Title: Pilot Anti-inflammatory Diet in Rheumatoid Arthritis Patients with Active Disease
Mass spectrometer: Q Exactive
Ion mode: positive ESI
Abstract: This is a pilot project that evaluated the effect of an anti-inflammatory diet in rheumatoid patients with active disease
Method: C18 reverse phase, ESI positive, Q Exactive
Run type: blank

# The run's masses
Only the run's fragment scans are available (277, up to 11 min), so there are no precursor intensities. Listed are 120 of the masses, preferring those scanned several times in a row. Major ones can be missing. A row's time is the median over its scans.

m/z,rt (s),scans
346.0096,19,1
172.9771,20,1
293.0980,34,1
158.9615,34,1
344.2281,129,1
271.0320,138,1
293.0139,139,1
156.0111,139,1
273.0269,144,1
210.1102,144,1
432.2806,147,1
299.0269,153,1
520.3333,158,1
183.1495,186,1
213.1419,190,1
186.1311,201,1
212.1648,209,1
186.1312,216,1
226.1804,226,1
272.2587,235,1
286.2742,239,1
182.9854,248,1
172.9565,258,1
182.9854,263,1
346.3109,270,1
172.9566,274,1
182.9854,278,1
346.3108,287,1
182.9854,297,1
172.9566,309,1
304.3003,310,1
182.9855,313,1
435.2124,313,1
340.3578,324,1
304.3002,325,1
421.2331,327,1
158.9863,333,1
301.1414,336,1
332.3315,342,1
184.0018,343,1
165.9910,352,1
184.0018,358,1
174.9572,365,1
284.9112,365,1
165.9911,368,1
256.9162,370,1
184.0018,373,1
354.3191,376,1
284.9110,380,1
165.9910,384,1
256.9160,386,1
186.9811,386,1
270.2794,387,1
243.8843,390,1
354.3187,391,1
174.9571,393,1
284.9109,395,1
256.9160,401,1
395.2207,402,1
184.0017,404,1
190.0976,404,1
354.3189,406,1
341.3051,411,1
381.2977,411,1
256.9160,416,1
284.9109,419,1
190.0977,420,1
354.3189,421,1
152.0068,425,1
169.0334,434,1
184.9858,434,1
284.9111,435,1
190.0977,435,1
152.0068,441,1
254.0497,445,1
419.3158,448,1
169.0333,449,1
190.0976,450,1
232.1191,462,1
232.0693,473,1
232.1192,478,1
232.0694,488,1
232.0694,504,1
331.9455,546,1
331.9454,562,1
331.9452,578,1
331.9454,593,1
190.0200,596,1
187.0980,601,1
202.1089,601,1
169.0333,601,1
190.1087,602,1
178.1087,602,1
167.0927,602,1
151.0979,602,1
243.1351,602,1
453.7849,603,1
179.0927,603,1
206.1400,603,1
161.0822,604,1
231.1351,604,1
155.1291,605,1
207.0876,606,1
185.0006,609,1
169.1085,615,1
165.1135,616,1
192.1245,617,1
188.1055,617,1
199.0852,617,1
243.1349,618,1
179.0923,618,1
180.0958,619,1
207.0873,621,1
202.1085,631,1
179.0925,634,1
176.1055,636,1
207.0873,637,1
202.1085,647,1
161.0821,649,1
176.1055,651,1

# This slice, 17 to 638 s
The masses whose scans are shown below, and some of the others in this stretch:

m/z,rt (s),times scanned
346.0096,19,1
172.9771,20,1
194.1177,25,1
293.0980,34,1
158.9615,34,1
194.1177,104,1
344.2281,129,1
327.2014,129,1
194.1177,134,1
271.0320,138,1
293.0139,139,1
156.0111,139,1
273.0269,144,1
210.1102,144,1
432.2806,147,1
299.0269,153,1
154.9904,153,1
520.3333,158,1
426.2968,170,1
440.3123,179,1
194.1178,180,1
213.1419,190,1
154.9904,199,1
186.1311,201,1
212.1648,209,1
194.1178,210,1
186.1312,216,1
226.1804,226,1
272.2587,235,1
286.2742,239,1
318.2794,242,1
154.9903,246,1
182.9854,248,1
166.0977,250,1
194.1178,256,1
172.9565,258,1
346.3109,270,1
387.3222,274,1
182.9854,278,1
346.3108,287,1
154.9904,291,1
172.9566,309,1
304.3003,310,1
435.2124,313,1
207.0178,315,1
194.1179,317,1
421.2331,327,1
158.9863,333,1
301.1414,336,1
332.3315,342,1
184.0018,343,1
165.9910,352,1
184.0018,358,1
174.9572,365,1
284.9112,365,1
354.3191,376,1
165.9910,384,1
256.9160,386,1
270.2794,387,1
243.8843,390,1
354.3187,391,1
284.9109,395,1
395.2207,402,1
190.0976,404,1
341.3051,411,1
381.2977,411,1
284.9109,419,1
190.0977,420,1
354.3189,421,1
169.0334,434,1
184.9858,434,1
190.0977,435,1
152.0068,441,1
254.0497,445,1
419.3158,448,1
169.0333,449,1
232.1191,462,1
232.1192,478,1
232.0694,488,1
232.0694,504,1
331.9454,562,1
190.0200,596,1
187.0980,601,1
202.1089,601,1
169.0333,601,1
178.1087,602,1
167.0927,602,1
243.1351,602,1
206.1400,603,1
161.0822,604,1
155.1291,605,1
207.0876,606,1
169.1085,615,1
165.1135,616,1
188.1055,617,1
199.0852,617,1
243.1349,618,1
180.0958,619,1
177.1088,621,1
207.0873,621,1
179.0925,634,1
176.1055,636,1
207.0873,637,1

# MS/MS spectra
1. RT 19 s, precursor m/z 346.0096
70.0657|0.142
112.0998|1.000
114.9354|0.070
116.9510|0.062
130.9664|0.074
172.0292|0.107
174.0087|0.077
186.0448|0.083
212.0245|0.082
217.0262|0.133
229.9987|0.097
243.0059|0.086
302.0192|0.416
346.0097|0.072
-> Precursor loses CO2 to 302.0192.

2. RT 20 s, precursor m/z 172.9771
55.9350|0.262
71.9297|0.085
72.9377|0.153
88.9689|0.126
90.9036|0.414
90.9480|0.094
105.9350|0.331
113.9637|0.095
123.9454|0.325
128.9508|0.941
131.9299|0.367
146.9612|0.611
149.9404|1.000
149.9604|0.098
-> Reads as inorganic or metal-containing ion. Estimated probability 0.80.

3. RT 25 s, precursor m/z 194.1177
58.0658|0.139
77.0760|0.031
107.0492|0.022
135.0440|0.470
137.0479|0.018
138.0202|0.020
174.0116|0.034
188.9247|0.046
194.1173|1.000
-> Likely formula C11H16NO2 ([M]+, ion C11H16NO2+). Estimated probability 0.77.
Ranked candidates for C11H16NO2 [M]+: (4-carboxyphenyl)methyl-trimethylazanium, C[N+](C)(C)Cc1ccc(C(=O)O)cc1: 0.48; (3-carboxyphenyl)methyl-trimethylazanium, C[N+](C)(C)Cc1cccc(C(=O)O)c1: 0.03; not listed: 0.49
Peaks: 194.1173 precursor; 135.0440 C8H7O2+; 107.0492 C7H7O+; 58.0658 C3H8N+

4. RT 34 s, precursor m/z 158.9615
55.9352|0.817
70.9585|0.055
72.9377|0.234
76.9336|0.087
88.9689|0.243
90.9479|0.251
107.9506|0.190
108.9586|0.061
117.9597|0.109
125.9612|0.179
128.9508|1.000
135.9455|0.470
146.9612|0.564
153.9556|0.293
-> Reads as salt cluster ion. Estimated probability 0.80.

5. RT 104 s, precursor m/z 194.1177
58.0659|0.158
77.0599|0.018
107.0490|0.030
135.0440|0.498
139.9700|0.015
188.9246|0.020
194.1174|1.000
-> [M]+ of C11H16NO2; best candidate, uncertain: (4-carboxyphenyl)methyl-trimethylazanium, C[N+](C)(C)Cc1ccc(C(=O)O)cc1. Estimated probability 0.57.
Ranked candidates for C11H16NO2 [M]+: (4-carboxyphenyl)methyl-trimethylazanium, C[N+](C)(C)Cc1ccc(C(=O)O)cc1: 0.57; (3-carboxyphenyl)methyl-trimethylazanium, C[N+](C)(C)Cc1cccc(C(=O)O)c1: 0.06; not listed: 0.37
Peaks: 194.1174 precursor; 135.0440 C8H7O2+; 107.0490 C7H7O+; 58.0659 C3H8N+

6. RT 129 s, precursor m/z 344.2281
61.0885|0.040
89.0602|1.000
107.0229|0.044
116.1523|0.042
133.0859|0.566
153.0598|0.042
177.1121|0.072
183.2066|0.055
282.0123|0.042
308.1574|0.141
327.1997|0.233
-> [M+NH4]+ of C14H30O8; best candidate, uncertain: heptaethylene glycol, OCCOCCOCCOCCOCCOCCOCCO. This ion alone may not settle the call. Estimated probability 0.58.
Peaks: 177.1121 C8H17O4+; 133.0859 C6H13O3+; 89.0602 C4H9O2+

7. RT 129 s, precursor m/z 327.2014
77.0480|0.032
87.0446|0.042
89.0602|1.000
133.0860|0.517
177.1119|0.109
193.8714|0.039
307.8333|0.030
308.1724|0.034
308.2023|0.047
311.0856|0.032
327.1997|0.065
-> Elutes with scan 6, and together they fit one molecule, C14H30O8, as [M+NH4]+ there and [M+H]+ here. [M+H]+ of C14H30O8: heptaethylene glycol, OCCOCCOCCOCCOCCOCCOCCO. Estimated probability 0.96.
Ranked candidates for C14H30O8 [M+H]+: heptaethylene glycol, OCCOCCOCCOCCOCCOCCOCCO: 0.96; not listed: 0.04
Peaks: 327.1997 precursor; 177.1119 C8H17O4+ (piece *CCOCCOCCOCCO); 133.0860 C6H13O3+ (piece *CCOCCOCCO); 89.0602 C4H9O2+ (piece *CCOCCO); 87.0446 C4H7O2+

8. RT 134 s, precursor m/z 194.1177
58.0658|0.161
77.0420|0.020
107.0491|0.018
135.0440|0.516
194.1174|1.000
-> [M]+ of C11H16NO2; best candidate, uncertain: (4-carboxyphenyl)methyl-trimethylazanium, C[N+](C)(C)Cc1ccc(C(=O)O)cc1. Estimated probability 0.58.
Ranked candidates for C11H16NO2 [M]+: (4-carboxyphenyl)methyl-trimethylazanium, C[N+](C)(C)Cc1ccc(C(=O)O)cc1: 0.58; (3-carboxyphenyl)methyl-trimethylazanium, C[N+](C)(C)Cc1cccc(C(=O)O)c1: 0.06; not listed: 0.36
Peaks: 194.1174 precursor; 135.0440 C8H7O2+; 58.0658 C3H8N+

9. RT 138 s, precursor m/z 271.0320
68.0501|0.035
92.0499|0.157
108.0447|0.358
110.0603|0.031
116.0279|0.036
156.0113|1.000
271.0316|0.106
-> Neutral formula C9H10N4O2S2 ([M+H]+); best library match sulfamethizole, SMILES Cc1nnc(NS(=O)(=O)c2ccc(N)cc2)s1.
Peaks: 271.0316 precursor; 156.0113 C6H6NO2S+ (piece *S(=O)(=O)c1ccc(N)cc1); 116.0279 C3H6N3S+; 110.0603 C6H8NO+; 108.0447 C6H6NO+; 92.0499 C6H6N+ (piece *c1ccc(N)cc1)

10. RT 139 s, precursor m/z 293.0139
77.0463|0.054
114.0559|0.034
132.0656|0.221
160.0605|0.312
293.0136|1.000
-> Comes out with scan 9, and together they fit one molecule, C9H10N4O2S2, as [M+H]+ there and [M+Na]+ here. Likely sulfamethizole, Cc1nnc(NS(=O)(=O)c2ccc(N)cc2)s1 (C9H10N4O2S2, [M+Na]+). This ion alone may not settle the call. Estimated probability 0.87.
Peaks: 293.0136 precursor; 160.0605 C7H9N2NaO+•; 114.0559 C5H8NO2+

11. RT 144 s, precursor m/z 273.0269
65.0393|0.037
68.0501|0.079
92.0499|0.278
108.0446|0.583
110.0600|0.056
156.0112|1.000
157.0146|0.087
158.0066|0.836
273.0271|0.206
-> By mass alone: 110.0600 C6H8NO+, 108.0446 C6H6NO+, 92.0499 C6H6N+.

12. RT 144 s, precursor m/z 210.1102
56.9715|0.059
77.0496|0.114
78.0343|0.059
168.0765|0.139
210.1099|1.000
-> Likely formula C9H17NO3 ([M+Na]+, ion C9H17NNaO3+). Estimated probability 0.77.
Ranked candidates for C9H17NO3 [M+Na]+: Pivagabine, CC(C)(C)C(=O)NCCCC(=O)O: 0.27; 8-amino-7-oxononanoic acid, CC(N)C(=O)CCCCCC(=O)O: 0.05; not listed: 0.68
Peaks: 210.1099 precursor; 78.0343 C5H4N+

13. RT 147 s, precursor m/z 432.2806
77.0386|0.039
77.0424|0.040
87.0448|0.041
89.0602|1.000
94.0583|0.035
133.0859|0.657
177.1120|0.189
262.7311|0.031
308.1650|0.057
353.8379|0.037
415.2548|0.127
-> Likely Nonaethylene glycol, OCCOCCOCCOCCOCCOCCOCCOCCOCCO (C18H38O10, [M+NH4]+). Estimated probability 0.87.
Ranked candidates for C18H38O10 [M+NH4]+: Nonaethylene glycol, OCCOCCOCCOCCOCCOCCOCCOCCOCCO: 0.87; not listed: 0.13
Peaks: 415.2548 C18H39O10+; 177.1120 C8H17O4+ (piece *CCOCCOCCOCCO); 133.0859 C6H13O3+ (piece *CCOCCOCCO); 89.0602 C4H9O2+ (piece *CCOCCO); 87.0448 C4H7O2+

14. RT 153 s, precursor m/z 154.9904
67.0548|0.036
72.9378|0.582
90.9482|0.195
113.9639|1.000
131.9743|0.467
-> Reads as inorganic or metal-containing ion. Estimated probability 0.80.

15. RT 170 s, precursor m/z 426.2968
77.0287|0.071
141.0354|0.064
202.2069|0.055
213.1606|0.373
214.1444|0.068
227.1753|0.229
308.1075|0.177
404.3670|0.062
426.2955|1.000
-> Best ion formula, uncertain: C22H40N3O5+. Estimated probability 0.65.
Ranked candidates for C22H39N3O5 [M+H]+: CC(C)C(NC(=O)OCC(C)(C)C)C(=O)NC1CCCCCCCCNC(=O)C1=O: 0.11; not listed: 0.89
Peaks: 426.2955 precursor; 227.1753 C12H23N2O2+; 214.1444 C11H20NO3+; 213.1606 C11H21N2O2+

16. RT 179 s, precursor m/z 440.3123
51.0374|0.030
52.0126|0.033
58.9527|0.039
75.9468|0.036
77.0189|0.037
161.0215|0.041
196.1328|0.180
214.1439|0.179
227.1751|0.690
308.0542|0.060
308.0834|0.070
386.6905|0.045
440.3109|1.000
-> Ranked ion formulas (unconfirmed): C23H42N3O5+, score 0.39.

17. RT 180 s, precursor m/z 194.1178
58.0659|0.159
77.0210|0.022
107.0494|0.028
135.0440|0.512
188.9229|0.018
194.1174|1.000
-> [M]+ of C11H16NO2; best candidate, uncertain: (4-carboxyphenyl)methyl-trimethylazanium, C[N+](C)(C)Cc1ccc(C(=O)O)cc1. Estimated probability 0.58.
Ranked candidates for C11H16NO2 [M]+: (4-carboxyphenyl)methyl-trimethylazanium, C[N+](C)(C)Cc1ccc(C(=O)O)cc1: 0.58; (3-carboxyphenyl)methyl-trimethylazanium, C[N+](C)(C)Cc1cccc(C(=O)O)c1: 0.06; not listed: 0.36
Peaks: 194.1174 precursor; 135.0440 C8H7O2+; 107.0494 C7H7O+; 58.0659 C3H8N+

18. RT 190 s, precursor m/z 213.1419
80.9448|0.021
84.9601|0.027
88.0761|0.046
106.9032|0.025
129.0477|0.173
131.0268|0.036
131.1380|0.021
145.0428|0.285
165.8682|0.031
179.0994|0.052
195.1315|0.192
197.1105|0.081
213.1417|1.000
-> Precursor loses H2O to 195.1315.

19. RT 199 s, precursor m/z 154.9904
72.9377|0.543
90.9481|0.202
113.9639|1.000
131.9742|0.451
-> Reads as inorganic or metal-containing ion. Estimated probability 0.80.

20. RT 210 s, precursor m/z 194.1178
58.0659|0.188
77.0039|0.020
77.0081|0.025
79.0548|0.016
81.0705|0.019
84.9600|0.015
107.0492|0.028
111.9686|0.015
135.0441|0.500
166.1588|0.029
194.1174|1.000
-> [M]+ of C11H16NO2; best candidate, uncertain: (4-carboxyphenyl)methyl-trimethylazanium, C[N+](C)(C)Cc1ccc(C(=O)O)cc1. Estimated probability 0.57.
Ranked candidates for C11H16NO2 [M]+: (4-carboxyphenyl)methyl-trimethylazanium, C[N+](C)(C)Cc1ccc(C(=O)O)cc1: 0.57; (3-carboxyphenyl)methyl-trimethylazanium, C[N+](C)(C)Cc1cccc(C(=O)O)c1: 0.06; not listed: 0.37
Peaks: 194.1174 precursor; 135.0441 C8H7O2+; 107.0492 C7H7O+; 58.0659 C3H8N+

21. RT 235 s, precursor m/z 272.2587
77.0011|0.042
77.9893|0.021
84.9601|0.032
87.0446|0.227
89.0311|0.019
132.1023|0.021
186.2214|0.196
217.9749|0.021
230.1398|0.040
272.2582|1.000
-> [M]+ of C16H34NO2; probably 3-carboxypropyl-decyl-dimethylazanium, CCCCCCCCCC[N+](C)(C)CCCC(=O)O or a near isomer. Estimated probability 0.74.
Peaks: 272.2582 precursor; 186.2214 C12H28N+; 132.1023 C6H14NO2+; 87.0446 C4H7O2+

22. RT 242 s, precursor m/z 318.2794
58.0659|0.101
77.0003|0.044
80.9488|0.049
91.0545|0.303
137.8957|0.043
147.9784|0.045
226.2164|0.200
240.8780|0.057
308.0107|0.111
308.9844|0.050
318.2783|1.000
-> Composition C21H36NO+; not identified further. A better scan would help confirm this. Estimated probability 0.98.
Peaks: 318.2783 precursor; 226.2164 C14H28NO+; 91.0545 C7H7+; 58.0659 C3H8N+

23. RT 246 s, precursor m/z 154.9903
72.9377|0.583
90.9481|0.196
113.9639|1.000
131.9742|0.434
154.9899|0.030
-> Reads as inorganic or metal-containing ion. Estimated probability 0.80.

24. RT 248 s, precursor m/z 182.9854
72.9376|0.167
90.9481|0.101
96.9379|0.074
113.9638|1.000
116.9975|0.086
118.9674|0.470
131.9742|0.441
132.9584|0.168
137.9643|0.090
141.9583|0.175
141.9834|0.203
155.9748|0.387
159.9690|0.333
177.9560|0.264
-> Reads as inorganic or metal-containing ion. Estimated probability 0.80.

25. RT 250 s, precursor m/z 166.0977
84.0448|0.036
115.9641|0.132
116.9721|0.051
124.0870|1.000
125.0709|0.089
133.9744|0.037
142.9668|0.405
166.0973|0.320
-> Likely formula C8H11N3O ([M+H]+, ion C8H12N3O+). Estimated probability 0.88.
Ranked candidates for C8H11N3O [M+H]+: N-(2,5-dimethylpyrimidin-4-yl)acetamide, CC(=O)Nc1nc(C)ncc1C (in silico): 0.08; N-(4,6-dimethylpyrimidin-2-yl)acetamide, CC(=O)Nc1nc(C)cc(C)n1: 0.04; not listed: 0.88
Peaks: 166.0973 precursor; 125.0709 C6H9N2O+; 124.0870 C6H10N3+

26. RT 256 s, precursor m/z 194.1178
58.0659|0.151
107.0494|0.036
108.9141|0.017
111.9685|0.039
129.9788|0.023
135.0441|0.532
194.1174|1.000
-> [M]+ of C11H16NO2; best candidate, uncertain: (4-carboxyphenyl)methyl-trimethylazanium, C[N+](C)(C)Cc1ccc(C(=O)O)cc1. Estimated probability 0.58.
Ranked candidates for C11H16NO2 [M]+: (4-carboxyphenyl)methyl-trimethylazanium, C[N+](C)(C)Cc1ccc(C(=O)O)cc1: 0.58; (3-carboxyphenyl)methyl-trimethylazanium, C[N+](C)(C)Cc1cccc(C(=O)O)c1: 0.06; not listed: 0.36
Peaks: 194.1174 precursor; 135.0441 C8H7O2+; 107.0494 C7H7O+; 58.0659 C3H8N+

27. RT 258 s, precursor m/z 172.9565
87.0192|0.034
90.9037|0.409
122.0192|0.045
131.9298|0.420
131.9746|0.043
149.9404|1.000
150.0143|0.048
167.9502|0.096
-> Reads as inorganic or metal-containing ion. Estimated probability 0.80.

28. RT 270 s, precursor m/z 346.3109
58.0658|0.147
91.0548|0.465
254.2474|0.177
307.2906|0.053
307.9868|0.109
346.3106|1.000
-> Tentatively CC(=O)CCCCCCCCCCCC[N+](C)(C)Cc1ccccc1 or a related isomer (C23H40NO, [M]+). Estimated probability 0.61.
Peaks: 346.3106 precursor; 254.2474 C16H32NO+; 91.0548 C7H7+; 58.0658 C3H8N+

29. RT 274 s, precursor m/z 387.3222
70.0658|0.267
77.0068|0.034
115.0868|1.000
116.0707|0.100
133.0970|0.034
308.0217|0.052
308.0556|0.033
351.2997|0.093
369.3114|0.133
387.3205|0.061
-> Tentatively 3-hydroxyhexadecanoyl ornithine, CCCCCCCCCCCCCC(O)CC(=O)NC(CCCN)C(=O)O or a related isomer (C21H42N2O4, [M+H]+). Estimated probability 0.56. Likely class: Carboxylic acids and derivatives.
Peaks: 387.3205 precursor; 369.3114 C21H41N2O3+; 116.0707 C5H10NO2+; 115.0868 C5H11N2O+; 70.0658 C4H8N+

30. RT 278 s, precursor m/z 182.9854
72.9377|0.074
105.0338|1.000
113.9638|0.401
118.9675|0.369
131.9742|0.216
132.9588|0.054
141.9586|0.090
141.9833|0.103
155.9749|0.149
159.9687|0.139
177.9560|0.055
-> Reads as inorganic or metal-containing ion. Estimated probability 0.80.

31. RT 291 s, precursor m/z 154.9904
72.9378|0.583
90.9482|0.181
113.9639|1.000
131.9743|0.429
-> Reads as inorganic or metal-containing ion. Estimated probability 0.80.

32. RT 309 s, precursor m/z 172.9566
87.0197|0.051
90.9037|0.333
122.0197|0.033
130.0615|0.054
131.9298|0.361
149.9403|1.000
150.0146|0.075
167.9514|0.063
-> Reads as inorganic or metal-containing ion. Estimated probability 0.80.

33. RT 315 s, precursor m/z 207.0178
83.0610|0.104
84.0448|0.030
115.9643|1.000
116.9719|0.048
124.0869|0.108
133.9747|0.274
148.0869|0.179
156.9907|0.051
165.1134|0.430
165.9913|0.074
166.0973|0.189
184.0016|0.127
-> No annotation.

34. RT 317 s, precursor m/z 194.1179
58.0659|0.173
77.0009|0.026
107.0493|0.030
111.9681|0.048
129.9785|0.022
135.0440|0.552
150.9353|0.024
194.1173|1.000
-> [M]+ of C11H16NO2; best candidate, uncertain: (4-carboxyphenyl)methyl-trimethylazanium, C[N+](C)(C)Cc1ccc(C(=O)O)cc1. Estimated probability 0.58.
Ranked candidates for C11H16NO2 [M]+: (4-carboxyphenyl)methyl-trimethylazanium, C[N+](C)(C)Cc1ccc(C(=O)O)cc1: 0.58; (3-carboxyphenyl)methyl-trimethylazanium, C[N+](C)(C)Cc1cccc(C(=O)O)c1: 0.06; not listed: 0.36
Peaks: 194.1173 precursor; 135.0440 C8H7O2+; 107.0493 C7H7O+; 58.0659 C3H8N+

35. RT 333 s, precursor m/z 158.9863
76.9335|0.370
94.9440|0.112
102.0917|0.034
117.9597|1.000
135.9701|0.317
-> Reads as inorganic or metal-containing ion. Estimated probability 0.80.

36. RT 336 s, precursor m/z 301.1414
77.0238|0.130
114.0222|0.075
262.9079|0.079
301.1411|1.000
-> Best ion formula, uncertain: C16H22NaO4+.

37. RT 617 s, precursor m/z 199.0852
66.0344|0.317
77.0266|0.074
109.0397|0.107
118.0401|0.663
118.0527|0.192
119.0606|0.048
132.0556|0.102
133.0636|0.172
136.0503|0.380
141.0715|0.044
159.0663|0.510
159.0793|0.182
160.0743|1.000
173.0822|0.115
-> By mass alone: 159.0663 C8H7N4+, 132.0556 C7H6N3+, 109.0397 C5H5N2O+.

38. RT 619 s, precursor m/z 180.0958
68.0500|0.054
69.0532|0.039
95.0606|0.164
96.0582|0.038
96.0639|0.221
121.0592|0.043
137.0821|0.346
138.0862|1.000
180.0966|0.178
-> Composition C8H11N4O+; not identified further. The selected precursor is its M+1 isotope peak.

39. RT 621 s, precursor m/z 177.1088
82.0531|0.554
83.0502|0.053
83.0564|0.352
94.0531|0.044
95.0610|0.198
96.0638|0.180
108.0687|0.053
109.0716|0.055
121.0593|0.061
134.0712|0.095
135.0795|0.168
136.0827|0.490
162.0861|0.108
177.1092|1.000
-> Unassigned.

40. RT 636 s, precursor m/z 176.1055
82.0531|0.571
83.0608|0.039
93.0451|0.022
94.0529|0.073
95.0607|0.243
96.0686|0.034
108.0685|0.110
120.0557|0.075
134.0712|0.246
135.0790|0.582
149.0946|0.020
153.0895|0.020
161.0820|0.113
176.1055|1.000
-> By mass alone: 161.0820 C8H9N4+, 134.0712 C7H8N3+, 120.0557 C6H6N3+.

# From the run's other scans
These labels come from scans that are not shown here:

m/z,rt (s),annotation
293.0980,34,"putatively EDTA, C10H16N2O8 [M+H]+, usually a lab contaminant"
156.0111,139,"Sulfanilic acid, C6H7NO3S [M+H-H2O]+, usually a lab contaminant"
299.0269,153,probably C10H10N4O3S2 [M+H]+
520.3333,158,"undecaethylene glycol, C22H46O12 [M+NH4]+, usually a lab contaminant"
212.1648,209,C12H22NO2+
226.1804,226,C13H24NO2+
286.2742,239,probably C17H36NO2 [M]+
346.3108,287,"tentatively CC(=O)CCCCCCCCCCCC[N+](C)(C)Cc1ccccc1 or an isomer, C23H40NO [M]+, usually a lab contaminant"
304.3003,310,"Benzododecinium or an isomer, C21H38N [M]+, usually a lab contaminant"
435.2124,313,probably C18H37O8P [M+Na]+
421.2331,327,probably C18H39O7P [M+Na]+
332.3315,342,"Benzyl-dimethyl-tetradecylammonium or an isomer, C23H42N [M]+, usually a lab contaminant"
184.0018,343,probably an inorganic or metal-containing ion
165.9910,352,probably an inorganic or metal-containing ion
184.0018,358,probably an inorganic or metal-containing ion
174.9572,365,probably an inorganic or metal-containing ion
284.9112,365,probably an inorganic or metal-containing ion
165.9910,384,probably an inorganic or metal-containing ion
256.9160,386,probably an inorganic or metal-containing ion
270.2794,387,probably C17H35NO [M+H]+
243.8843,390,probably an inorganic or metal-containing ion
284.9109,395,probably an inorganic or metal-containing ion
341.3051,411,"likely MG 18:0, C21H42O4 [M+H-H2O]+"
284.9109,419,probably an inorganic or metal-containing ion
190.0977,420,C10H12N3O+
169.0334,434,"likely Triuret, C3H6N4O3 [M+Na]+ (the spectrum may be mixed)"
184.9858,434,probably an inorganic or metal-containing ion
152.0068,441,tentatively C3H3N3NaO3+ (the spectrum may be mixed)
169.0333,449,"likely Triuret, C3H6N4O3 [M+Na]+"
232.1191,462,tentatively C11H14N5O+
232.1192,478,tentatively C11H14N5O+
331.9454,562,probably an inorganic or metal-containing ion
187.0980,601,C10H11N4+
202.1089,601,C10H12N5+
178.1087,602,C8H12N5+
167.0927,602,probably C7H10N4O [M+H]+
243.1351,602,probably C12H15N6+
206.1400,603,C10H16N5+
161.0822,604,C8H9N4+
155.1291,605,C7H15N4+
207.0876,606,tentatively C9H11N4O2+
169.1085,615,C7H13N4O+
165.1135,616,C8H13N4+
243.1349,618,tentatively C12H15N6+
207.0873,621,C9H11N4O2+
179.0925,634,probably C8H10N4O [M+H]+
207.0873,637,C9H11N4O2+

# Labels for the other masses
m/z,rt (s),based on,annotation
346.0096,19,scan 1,unknown
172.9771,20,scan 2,probably an inorganic or metal-containing ion
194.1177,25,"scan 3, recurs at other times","probably C11H16NO2 [M]+ (perhaps background, or a peak's tail)"
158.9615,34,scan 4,probably a salt cluster ion
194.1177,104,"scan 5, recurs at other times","tentatively (4-carboxyphenyl)methyl-trimethylazanium, C11H16NO2 [M]+, usually a lab contaminant (perhaps background, or a peak's tail)"
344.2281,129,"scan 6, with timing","probably [M+NH4]+ of the molecule that gives 327.2014 (heptaethylene glycol), usually a lab contaminant"
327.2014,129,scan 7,"heptaethylene glycol, C14H30O8 [M+H]+, usually a lab contaminant"
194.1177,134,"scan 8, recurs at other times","tentatively (4-carboxyphenyl)methyl-trimethylazanium, C11H16NO2 [M]+, usually a lab contaminant (perhaps background, or a peak's tail)"
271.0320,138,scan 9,"putatively sulfamethizole, C9H10N4O2S2 [M+H]+, often an added standard"
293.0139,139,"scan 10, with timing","probably [M+Na]+ of the molecule that gives 271.0320 (putatively sulfamethizole), often an added standard"
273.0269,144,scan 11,unknown
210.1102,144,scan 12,probably C9H17NO3 [M+Na]+
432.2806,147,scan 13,"likely Nonaethylene glycol, C18H38O10 [M+NH4]+, usually a lab contaminant"
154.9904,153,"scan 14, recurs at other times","probably an inorganic or metal-containing ion (perhaps background, or a peak's tail)"
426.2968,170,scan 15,tentatively C22H40N3O5+
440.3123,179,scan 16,unknown
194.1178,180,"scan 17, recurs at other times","tentatively (4-carboxyphenyl)methyl-trimethylazanium, C11H16NO2 [M]+, usually a lab contaminant (perhaps background, or a peak's tail)"
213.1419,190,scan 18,unknown
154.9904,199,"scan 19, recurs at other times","probably an inorganic or metal-containing ion (perhaps background, or a peak's tail)"
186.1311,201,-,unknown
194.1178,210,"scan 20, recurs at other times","tentatively (4-carboxyphenyl)methyl-trimethylazanium, C11H16NO2 [M]+, usually a lab contaminant (perhaps background, or a peak's tail)"
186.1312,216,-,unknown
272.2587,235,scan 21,"likely 3-carboxypropyl-decyl-dimethylazanium or an isomer, C16H34NO2 [M]+, usually a lab contaminant"
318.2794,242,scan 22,probably C21H36NO+
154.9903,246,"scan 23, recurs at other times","probably an inorganic or metal-containing ion (perhaps background, or a peak's tail)"
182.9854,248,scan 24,probably an inorganic or metal-containing ion
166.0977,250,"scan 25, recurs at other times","probably C8H11N3O [M+H]+ (perhaps background, or a peak's tail)"
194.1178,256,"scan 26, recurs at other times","tentatively (4-carboxyphenyl)methyl-trimethylazanium, C11H16NO2 [M]+, usually a lab contaminant (perhaps background, or a peak's tail)"
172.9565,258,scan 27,probably an inorganic or metal-containing ion
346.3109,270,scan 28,"tentatively CC(=O)CCCCCCCCCCCC[N+](C)(C)Cc1ccccc1 or an isomer, C23H40NO [M]+, usually a lab contaminant"
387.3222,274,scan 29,"tentatively 3-hydroxyhexadecanoyl ornithine or an isomer, C21H42N2O4 [M+H]+"
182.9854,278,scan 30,probably an inorganic or metal-containing ion
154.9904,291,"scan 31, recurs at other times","probably an inorganic or metal-containing ion (perhaps background, or a peak's tail)"
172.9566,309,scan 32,probably an inorganic or metal-containing ion
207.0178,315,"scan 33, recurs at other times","unknown (perhaps background, or a peak's tail)"
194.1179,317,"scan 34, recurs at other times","tentatively (4-carboxyphenyl)methyl-trimethylazanium, C11H16NO2 [M]+, usually a lab contaminant (perhaps background, or a peak's tail)"
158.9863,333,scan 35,probably an inorganic or metal-containing ion
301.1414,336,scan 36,tentatively C16H22NaO4+
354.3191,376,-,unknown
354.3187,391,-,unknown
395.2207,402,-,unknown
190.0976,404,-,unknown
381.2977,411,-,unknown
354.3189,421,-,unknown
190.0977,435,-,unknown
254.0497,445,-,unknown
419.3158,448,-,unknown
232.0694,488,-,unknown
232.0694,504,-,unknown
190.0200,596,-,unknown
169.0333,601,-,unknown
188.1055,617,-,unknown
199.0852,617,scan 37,unknown
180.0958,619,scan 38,perhaps an isotope peak of C8H11N4O+
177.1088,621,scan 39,unknown
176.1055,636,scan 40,unknown

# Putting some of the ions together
- At 129 s, 2 masses probably come from one molecule, heptaethylene glycol (C14H30O8), usually a lab contaminant: 327.2014 [M+H]+ and 344.2281 [M+NH4]+.
- At 138 s, 2 masses probably come from one molecule, putatively sulfamethizole (C9H10N4O2S2), often an added standard: 271.0320 [M+H]+ and 293.0139 [M+Na]+.